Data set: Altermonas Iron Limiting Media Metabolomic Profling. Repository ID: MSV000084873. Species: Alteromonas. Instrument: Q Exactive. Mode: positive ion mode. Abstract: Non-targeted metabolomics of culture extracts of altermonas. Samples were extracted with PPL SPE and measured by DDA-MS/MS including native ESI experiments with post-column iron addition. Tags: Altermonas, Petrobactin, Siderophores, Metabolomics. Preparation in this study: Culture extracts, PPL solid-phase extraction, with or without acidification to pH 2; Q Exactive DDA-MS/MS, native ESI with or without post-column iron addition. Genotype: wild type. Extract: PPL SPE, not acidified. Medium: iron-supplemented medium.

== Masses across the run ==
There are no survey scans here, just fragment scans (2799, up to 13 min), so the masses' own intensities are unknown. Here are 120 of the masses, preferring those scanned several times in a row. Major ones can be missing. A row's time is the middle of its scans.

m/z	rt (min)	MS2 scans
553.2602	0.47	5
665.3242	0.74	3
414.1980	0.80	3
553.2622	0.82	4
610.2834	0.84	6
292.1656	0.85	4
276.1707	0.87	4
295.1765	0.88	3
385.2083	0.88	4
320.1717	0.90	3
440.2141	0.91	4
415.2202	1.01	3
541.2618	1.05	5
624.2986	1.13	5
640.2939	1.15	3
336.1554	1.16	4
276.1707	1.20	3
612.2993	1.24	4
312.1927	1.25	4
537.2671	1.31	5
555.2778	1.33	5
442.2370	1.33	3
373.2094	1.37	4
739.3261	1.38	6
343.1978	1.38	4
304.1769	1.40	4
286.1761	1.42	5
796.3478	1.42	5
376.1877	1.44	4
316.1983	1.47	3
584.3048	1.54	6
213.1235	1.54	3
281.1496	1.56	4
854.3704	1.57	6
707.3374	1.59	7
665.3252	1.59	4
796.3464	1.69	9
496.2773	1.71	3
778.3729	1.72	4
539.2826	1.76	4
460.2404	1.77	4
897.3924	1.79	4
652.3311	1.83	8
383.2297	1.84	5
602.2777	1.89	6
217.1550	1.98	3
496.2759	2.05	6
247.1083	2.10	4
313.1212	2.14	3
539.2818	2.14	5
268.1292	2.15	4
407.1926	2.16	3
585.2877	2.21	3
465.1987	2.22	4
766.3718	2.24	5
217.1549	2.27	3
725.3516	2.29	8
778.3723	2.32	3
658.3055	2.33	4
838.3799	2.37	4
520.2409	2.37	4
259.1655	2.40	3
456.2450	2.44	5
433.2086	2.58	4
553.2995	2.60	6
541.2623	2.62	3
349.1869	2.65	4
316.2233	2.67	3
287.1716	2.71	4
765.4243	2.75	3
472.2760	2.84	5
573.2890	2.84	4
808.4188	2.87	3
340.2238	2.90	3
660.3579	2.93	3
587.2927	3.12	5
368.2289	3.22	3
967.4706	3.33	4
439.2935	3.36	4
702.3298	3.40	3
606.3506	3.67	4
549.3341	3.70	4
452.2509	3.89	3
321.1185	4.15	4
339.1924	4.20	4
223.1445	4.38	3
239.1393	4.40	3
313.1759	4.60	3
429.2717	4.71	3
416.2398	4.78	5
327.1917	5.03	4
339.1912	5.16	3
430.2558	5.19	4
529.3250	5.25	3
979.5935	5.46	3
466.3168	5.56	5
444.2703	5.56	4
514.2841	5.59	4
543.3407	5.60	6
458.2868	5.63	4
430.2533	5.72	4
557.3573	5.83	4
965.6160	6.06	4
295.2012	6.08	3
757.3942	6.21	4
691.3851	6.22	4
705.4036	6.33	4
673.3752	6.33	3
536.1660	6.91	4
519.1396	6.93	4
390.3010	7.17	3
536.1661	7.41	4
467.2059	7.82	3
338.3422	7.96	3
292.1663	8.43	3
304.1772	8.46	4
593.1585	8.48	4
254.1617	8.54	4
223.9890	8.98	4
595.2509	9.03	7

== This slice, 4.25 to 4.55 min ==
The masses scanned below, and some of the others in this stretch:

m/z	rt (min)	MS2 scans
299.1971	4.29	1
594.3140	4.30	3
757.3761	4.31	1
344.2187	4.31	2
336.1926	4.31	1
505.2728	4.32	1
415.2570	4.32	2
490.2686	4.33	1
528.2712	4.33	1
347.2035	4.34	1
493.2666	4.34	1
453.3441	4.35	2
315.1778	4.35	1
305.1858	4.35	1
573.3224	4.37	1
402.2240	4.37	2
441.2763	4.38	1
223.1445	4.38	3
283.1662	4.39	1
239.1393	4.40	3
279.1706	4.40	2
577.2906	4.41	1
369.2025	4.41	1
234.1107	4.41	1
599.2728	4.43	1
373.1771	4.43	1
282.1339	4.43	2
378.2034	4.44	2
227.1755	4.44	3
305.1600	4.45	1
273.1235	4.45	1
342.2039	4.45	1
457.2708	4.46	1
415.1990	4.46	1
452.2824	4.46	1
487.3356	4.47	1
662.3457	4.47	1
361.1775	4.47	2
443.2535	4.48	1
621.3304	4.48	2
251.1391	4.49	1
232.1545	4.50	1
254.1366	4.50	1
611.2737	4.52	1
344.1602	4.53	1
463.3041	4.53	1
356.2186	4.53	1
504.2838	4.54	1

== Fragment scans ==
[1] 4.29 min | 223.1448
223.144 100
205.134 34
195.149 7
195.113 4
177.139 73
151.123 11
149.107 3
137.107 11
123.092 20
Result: Composition C12H19N2O2+; not identified further.
Fragment ions: m/z 223.144 precursor | m/z 205.134 C12H17N2O+ (H2O lost) | m/z 195.149 C11H19N2O+ (CO lost) | m/z 195.113 C10H15N2O2+ (C2H4 lost) | m/z 177.139 C11H17N2+ (CH2O2 lost) | m/z 151.123 C9H15N2+ (C3H4O2 lost) | m/z 149.107 C9H13N2+ (C3H6O2 lost) | m/z 137.107 C8H13N2+ (C4H6O2 lost) | m/z 123.092 C7H11N2+

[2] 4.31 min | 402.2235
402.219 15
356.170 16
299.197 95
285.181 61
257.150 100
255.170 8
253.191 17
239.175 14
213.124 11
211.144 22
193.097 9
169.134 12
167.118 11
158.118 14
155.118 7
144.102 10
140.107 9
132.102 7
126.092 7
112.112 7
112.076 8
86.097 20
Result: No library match. Formula candidates: C18H32N3O7+, score 0.35. By mass alone: 126.092 C7H12NO+, 112.112 C7H14N+, 112.076 C6H10NO+, 86.097 C5H12N+.

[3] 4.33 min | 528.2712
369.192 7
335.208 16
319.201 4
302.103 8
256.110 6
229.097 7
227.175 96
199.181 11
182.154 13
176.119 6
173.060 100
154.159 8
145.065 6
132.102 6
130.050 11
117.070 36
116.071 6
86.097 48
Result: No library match. Formula candidates: C28H38N3O7+, score 0.10. By mass alone: 154.159 C10H20N+, 132.102 C6H14NO2+, 130.050 C5H8NO3+, 117.070 C9H9+, 116.071 C5H10NO2+, 86.097 C5H12N+.

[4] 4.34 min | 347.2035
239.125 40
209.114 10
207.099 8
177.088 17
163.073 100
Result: Tentatively COCNc1nc(N(COC)COC)nc(N(COC)COC)n1 (C13H26N6O5, [M+H]+). Class: Triazines.
Fragment ions: m/z 209.114 C7H17N2O5+ | m/z 207.099 C7H15N2O5+ | m/z 177.088 C7H9N6+ | m/z 163.073 C6H7N6+
Candidates for C13H26N6O5 [M+H]+, with the chance of each: COCNc1nc(N(COC)COC)nc(N(COC)COC)n1: 0.69 | none of these: 0.31

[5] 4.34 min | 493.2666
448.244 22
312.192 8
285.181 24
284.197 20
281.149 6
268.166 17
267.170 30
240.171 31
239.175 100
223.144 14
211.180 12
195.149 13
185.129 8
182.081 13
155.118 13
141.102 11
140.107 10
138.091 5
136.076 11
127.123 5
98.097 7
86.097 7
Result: Ion C24H37N4O7+, likely [M+H]+ of C24H36N4O7; structure open.
Fragment ions: m/z 448.244 C23H34N3O6+ (CH3NO lost) | m/z 312.192 C15H26N3O4+ | m/z 285.181 C14H25N2O4+ | m/z 284.197 C14H26N3O3+ | m/z 281.149 C14H21N2O4+ | m/z 268.166 C13H22N3O3+ | m/z 267.170 C14H23N2O3+ | m/z 240.171 C12H22N3O2+ | m/z 239.175 C13H23N2O2+ | m/z 223.144 C12H19N2O2+ | m/z 211.180 C12H23N2O+ | m/z 195.149 C11H19N2O+ | m/z 185.129 C9H17N2O2+ | m/z 182.081 C9H12NO3+ | m/z 155.118 C8H15N2O+ | m/z 141.102 C7H13N2O+ | m/z 140.107 C8H14NO+ | m/z 138.091 C8H12NO+ | m/z 136.076 C8H10NO+ | m/z 127.123 C7H15N2+ | m/z 98.097 C6H12N+ | m/z 86.097 C5H12N+

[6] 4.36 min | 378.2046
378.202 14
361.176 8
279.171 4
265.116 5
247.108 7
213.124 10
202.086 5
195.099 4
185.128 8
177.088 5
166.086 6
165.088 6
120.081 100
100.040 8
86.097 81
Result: Ion C19H28N3O5+, likely [M+H]+ of C19H27N3O5; structure open.
Fragment ions: m/z 378.202 precursor | m/z 361.176 C19H25N2O5+ (NH3 lost) | m/z 279.171 C15H23N2O3+ (C4H5NO2 lost) | m/z 247.108 C13H15N2O3+ | m/z 213.124 C10H17N2O3+ | m/z 202.086 C12H12NO2+ | m/z 195.099 C6H15N2O5+ | m/z 185.128 C9H17N2O2+ | m/z 166.086 C9H12NO2+ | m/z 120.081 C8H10N+ | m/z 100.040 C4H6NO2+ | m/z 86.097 C5H12N+

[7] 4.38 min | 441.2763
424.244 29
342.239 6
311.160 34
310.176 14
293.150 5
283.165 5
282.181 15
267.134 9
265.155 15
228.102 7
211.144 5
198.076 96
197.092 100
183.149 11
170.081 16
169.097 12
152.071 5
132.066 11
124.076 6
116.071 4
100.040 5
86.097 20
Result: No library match. No formula scored well. By mass alone: 132.066 C5H10NO3+, 124.076 C7H10NO+, 86.097 C5H12N+.

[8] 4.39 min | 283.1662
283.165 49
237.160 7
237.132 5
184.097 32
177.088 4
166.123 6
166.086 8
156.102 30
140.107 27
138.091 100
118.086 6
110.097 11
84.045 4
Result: Best ion formula, uncertain: C14H23N2O4+. A better scan would help confirm this.
Fragment ions: m/z 283.165 precursor | m/z 237.160 C13H21N2O2+ (CH2O2 lost) | m/z 184.097 C9H14NO3+ (C5H9NO lost) | m/z 166.123 C10H16NO+ | m/z 166.086 C9H12NO2+ | m/z 156.102 C8H14NO2+ | m/z 140.107 C8H14NO+ | m/z 138.091 C8H12NO+ | m/z 118.086 C5H12NO2+ | m/z 110.097 C7H12N+ | m/z 84.045 C4H6NO+

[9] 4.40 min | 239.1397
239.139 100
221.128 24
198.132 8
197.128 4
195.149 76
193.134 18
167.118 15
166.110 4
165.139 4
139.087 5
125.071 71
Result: Best ion formula, uncertain: C12H19N2O3+.
Fragment ions: m/z 239.139 precursor | m/z 221.128 C12H17N2O2+ (H2O lost) | m/z 197.128 C10H17N2O2+ (C2H2O lost) | m/z 195.149 C11H19N2O+ (CO2 lost) | m/z 193.134 C11H17N2O+ (CH2O2 lost) | m/z 167.118 C9H15N2O+ (C3H4O2 lost) | m/z 165.139 C10H17N2+ (C2H2O3 lost) | m/z 139.087 C7H11N2O+ | m/z 125.071 C6H9N2O+

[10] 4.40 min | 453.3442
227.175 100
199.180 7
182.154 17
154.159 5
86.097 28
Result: Composition C24H45N4O4+; not identified further.
Fragment ions: m/z 227.175 C12H23N2O2+ | m/z 199.180 C11H23N2O+ | m/z 182.154 C11H20NO+ | m/z 154.159 C10H20N+ | m/z 86.097 C5H12N+

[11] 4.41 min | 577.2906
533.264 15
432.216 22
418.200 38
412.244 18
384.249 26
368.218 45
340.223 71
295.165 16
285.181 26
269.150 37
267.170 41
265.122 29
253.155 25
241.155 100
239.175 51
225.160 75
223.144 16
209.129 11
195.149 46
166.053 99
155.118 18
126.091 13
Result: Best ion formula, uncertain: C28H41N4O9+. Another ion of the same compound would help confirm this.
Fragment ions: m/z 533.264 C26H37N4O8+ (C2H4O lost) | m/z 432.216 C27H30NO4+ | m/z 418.200 C26H28NO4+ | m/z 412.244 C20H34N3O6+ | m/z 384.249 C19H34N3O5+ | m/z 368.218 C18H30N3O5+ | m/z 340.223 C17H30N3O4+ | m/z 295.165 C15H23N2O4+ | m/z 285.181 C14H25N2O4+ | m/z 269.150 C13H21N2O4+ | m/z 267.170 C14H23N2O3+ | m/z 265.122 C18H17O2+ | m/z 253.155 C13H21N2O3+ | m/z 241.155 C12H21N2O3+ | m/z 239.175 C13H23N2O2+ | m/z 225.160 C12H21N2O2+ | m/z 223.144 C12H19N2O2+ | m/z 209.129 C11H17N2O2+ | m/z 195.149 C11H19N2O+ | m/z 166.053 C11H6N2+• | m/z 155.118 C8H15N2O+ | m/z 126.091 C7H12NO+

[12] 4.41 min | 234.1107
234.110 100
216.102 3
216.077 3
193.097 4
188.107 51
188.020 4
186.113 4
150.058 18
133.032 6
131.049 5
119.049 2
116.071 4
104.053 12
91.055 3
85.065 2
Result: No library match. No formula scored well. By mass alone: 116.071 C5H10NO2+, 91.055 C7H7+.

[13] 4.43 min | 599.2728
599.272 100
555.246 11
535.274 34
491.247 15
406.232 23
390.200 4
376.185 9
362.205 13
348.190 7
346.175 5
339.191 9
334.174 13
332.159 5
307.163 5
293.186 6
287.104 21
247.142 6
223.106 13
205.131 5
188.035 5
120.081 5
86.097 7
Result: Best ion formula, uncertain: C28H40N4NaO9+. Another ion of the same compound would help confirm this.
Fragment ions: m/z 599.272 precursor | m/z 491.247 C22H36N4NaO7+ | m/z 406.232 C19H33N3NaO5+ | m/z 390.200 C18H29N3NaO5+ | m/z 376.185 C17H27N3NaO5+ | m/z 362.205 C17H29N3NaO4+ | m/z 348.190 C16H27N3NaO4+ | m/z 334.174 C15H25N3NaO4+ | m/z 332.159 C15H23N3NaO4+ | m/z 223.106 C9H16N2NaO3+ | m/z 205.131 C10H18N2NaO+ | m/z 188.035 C10H6NO3+ | m/z 120.081 C8H10N+ | m/z 86.097 C5H12N+

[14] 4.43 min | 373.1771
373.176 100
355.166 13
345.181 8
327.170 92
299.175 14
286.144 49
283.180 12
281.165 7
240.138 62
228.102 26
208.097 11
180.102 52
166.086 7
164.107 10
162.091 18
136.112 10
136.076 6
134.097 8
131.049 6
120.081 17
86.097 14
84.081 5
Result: Ion C20H25N2O5+, likely [M+H]+ of C20H24N2O5; structure open. Class: Carboxylic acids and derivatives.
Fragment ions: m/z 373.176 precursor | m/z 355.166 C20H23N2O4+ (H2O lost) | m/z 345.181 C19H25N2O4+ (CO lost) | m/z 327.170 C19H23N2O3+ (CH2O2 lost) | m/z 299.175 C18H23N2O2+ (C2H2O3 lost) | m/z 286.144 C17H20NO3+ (C3H5NO2 lost) | m/z 283.180 C18H23N2O+ (C2H2O4 lost) | m/z 281.165 C18H21N2O+ (C2H4O4 lost) | m/z 240.138 C16H18NO+ | m/z 228.102 C14H14NO2+ | m/z 208.097 C11H14NO3+ | m/z 180.102 C10H14NO2+ | m/z 166.086 C9H12NO2+ | m/z 164.107 C10H14NO+ | m/z 162.091 C10H12NO+ | m/z 136.112 C9H14N+ | m/z 136.076 C8H10NO+ | m/z 134.097 C9H12N+ | m/z 131.049 C9H7O+ | m/z 120.081 C8H10N+ | m/z 86.097 C5H12N+ | m/z 84.081 C5H10N+

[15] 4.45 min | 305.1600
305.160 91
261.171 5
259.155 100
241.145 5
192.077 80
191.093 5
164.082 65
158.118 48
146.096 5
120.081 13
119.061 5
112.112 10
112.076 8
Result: Best ion formula, uncertain: C15H21N4O3+.
Fragment ions: m/z 305.160 precursor | m/z 261.171 C14H21N4O+ (CO2 lost) | m/z 259.155 C14H19N4O+ (CH2O2 lost) | m/z 241.145 C14H17N4+ (CH2O2 + H2O lost) | m/z 192.077 C9H10N3O2+ | m/z 191.093 C9H11N4O+ | m/z 164.082 C8H10N3O+ | m/z 158.118 C8H16NO2+ | m/z 146.096 C10H12N+ | m/z 120.081 C8H10N+ | m/z 119.061 C7H7N2+ | m/z 112.112 C7H14N+ | m/z 112.076 C6H10NO+

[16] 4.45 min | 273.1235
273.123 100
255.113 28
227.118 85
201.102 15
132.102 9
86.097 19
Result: Ion C15H17N2O3+, likely [M+H]+ of C15H16N2O3; structure open.
Fragment ions: m/z 273.123 precursor | m/z 255.113 C15H15N2O2+ (H2O lost) | m/z 227.118 C14H15N2O+ (CH2O2 lost) | m/z 201.102 C12H13N2O+ (C3H4O2 lost) | m/z 86.097 C5H12N+

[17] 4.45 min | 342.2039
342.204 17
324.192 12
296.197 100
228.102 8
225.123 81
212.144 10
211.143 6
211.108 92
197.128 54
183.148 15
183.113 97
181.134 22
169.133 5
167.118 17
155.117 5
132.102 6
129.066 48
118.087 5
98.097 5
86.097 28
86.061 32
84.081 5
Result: Best ion formula, uncertain: C16H28N3O5+.
Fragment ions: m/z 342.204 precursor | m/z 324.192 C16H26N3O4+ (H2O lost) | m/z 296.197 C15H26N3O3+ (CH2O2 lost) | m/z 228.102 C14H14NO2+ | m/z 225.123 C11H17N2O3+ | m/z 212.144 C15H18N+ | m/z 211.143 C11H19N2O2+ | m/z 211.108 C10H15N2O3+ | m/z 197.128 C10H17N2O2+ | m/z 183.148 C10H19N2O+ | m/z 183.113 C9H15N2O2+ | m/z 181.134 C10H17N2O+ | m/z 169.133 C9H17N2O+ | m/z 167.118 C9H15N2O+ | m/z 155.117 C8H15N2O+ | m/z 132.102 C6H14NO2+ | m/z 129.066 C5H9N2O2+ | m/z 118.087 C5H12NO2+ | m/z 98.097 C6H12N+ | m/z 86.097 C5H12N+ | m/z 86.061 C4H8NO+ | m/z 84.081 C5H10N+

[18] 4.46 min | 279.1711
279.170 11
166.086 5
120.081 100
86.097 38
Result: Composition C15H23N2O3+; not identified further. Class: Carboxylic acids and derivatives.
Fragment ions: m/z 279.170 precursor | m/z 166.086 C9H12NO2+ | m/z 120.081 C8H10N+ | m/z 86.097 C5H12N+

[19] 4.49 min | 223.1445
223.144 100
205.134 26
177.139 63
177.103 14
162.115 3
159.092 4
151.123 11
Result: Composition C12H19N2O2+; not identified further.
Fragment ions: m/z 223.144 precursor | m/z 205.134 C12H17N2O+ (H2O lost) | m/z 177.139 C11H17N2+ (CH2O2 lost) | m/z 177.103 C10H13N2O+ (C2H6O lost) | m/z 159.092 C10H11N2+ | m/z 151.123 C9H15N2+ (C3H4O2 lost)

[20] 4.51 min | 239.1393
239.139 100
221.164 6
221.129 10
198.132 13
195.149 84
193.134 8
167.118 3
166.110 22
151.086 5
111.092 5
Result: Best ion formula, uncertain: C12H19N2O3+.
Fragment ions: m/z 239.139 precursor | m/z 221.129 C12H17N2O2+ (H2O lost) | m/z 195.149 C11H19N2O+ (CO2 lost) | m/z 193.134 C11H17N2O+ (CH2O2 lost) | m/z 167.118 C9H15N2O+ (C3H4O2 lost) | m/z 166.110 C9H14N2O+• | m/z 151.086 C8H11N2O+ (C4H8O2 lost) | m/z 111.092 C6H11N2+

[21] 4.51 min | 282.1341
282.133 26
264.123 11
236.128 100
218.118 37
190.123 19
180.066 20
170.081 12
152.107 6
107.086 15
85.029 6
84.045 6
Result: Ion C14H20NO5+, likely [M+H]+ of C14H19NO5; structure open.
Fragment ions: m/z 282.133 precursor | m/z 264.123 C14H18NO4+ (H2O lost) | m/z 236.128 C13H18NO3+ (CH2O2 lost) | m/z 218.118 C13H16NO2+ (CH2O2 + H2O lost) | m/z 190.123 C12H16NO+ (C2H4O4 lost) | m/z 180.066 C9H10NO3+ | m/z 170.081 C8H12NO3+ | m/z 152.107 C9H14NO+ | m/z 107.086 C8H11+ | m/z 85.029 C4H5O2+ | m/z 84.045 C4H6NO+

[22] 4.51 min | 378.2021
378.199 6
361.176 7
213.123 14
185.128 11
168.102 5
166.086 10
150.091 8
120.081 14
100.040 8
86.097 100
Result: Ion C19H28N3O5+, likely [M+H]+ of C19H27N3O5; structure open.
Fragment ions: m/z 378.199 precursor | m/z 361.176 C19H25N2O5+ (NH3 lost) | m/z 213.123 C10H17N2O3+ | m/z 185.128 C9H17N2O2+ | m/z 168.102 C9H14NO2+ | m/z 166.086 C9H12NO2+ | m/z 150.091 C9H12NO+ | m/z 120.081 C8H10N+ | m/z 100.040 C4H6NO2+ | m/z 86.097 C5H12N+

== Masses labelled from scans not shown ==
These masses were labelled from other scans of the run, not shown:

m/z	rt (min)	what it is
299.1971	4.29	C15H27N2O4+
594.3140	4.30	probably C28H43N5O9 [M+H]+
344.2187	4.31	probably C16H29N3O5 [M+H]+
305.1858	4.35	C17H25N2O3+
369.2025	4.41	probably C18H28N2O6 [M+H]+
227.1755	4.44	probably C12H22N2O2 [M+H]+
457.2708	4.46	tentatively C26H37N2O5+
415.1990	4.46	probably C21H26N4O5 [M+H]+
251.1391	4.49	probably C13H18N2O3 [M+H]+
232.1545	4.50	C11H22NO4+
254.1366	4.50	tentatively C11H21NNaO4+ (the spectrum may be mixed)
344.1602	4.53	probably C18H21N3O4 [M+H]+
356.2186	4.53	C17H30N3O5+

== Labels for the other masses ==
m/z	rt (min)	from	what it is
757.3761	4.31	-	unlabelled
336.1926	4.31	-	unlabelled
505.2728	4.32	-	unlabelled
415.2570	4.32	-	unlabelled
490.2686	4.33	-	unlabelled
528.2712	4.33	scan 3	unlabelled
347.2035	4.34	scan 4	tentatively COCNc1nc(N(COC)COC)nc(N(COC)COC)n1, C13H26N6O5 [M+H]+, usually a lab contaminant
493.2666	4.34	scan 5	probably C24H36N4O7 [M+H]+
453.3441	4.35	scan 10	C24H45N4O4+
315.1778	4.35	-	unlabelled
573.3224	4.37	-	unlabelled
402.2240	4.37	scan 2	unlabelled
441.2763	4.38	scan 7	unlabelled
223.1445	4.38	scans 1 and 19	C12H19N2O2+
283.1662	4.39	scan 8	tentatively C14H23N2O4+
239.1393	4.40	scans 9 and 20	tentatively C12H19N2O3+
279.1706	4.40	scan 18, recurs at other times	C15H23N2O3+ (perhaps background, or a peak's tail)
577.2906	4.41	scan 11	tentatively C28H41N4O9+
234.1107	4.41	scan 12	unlabelled
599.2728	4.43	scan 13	tentatively C28H40N4NaO9+
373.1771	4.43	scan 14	probably C20H24N2O5 [M+H]+
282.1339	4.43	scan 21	probably C14H19NO5 [M+H]+
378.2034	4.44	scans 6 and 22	probably C19H27N3O5 [M+H]+
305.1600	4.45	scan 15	tentatively C15H21N4O3+
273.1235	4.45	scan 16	probably C15H16N2O3 [M+H]+
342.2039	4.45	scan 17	tentatively C16H28N3O5+
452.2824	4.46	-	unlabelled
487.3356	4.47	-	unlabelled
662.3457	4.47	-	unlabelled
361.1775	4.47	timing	probably [M+H-NH3]+ of the molecule that gives 378.2034 (C19H27N3O5)
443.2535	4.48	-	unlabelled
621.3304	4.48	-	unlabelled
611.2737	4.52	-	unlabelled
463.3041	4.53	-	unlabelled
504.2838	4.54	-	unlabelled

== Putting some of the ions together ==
- At 4.44 min, 2 masses probably come from one molecule, C19H27N3O5: 378.2034 [M+H]+ and 361.1775 [M+H-NH3]+.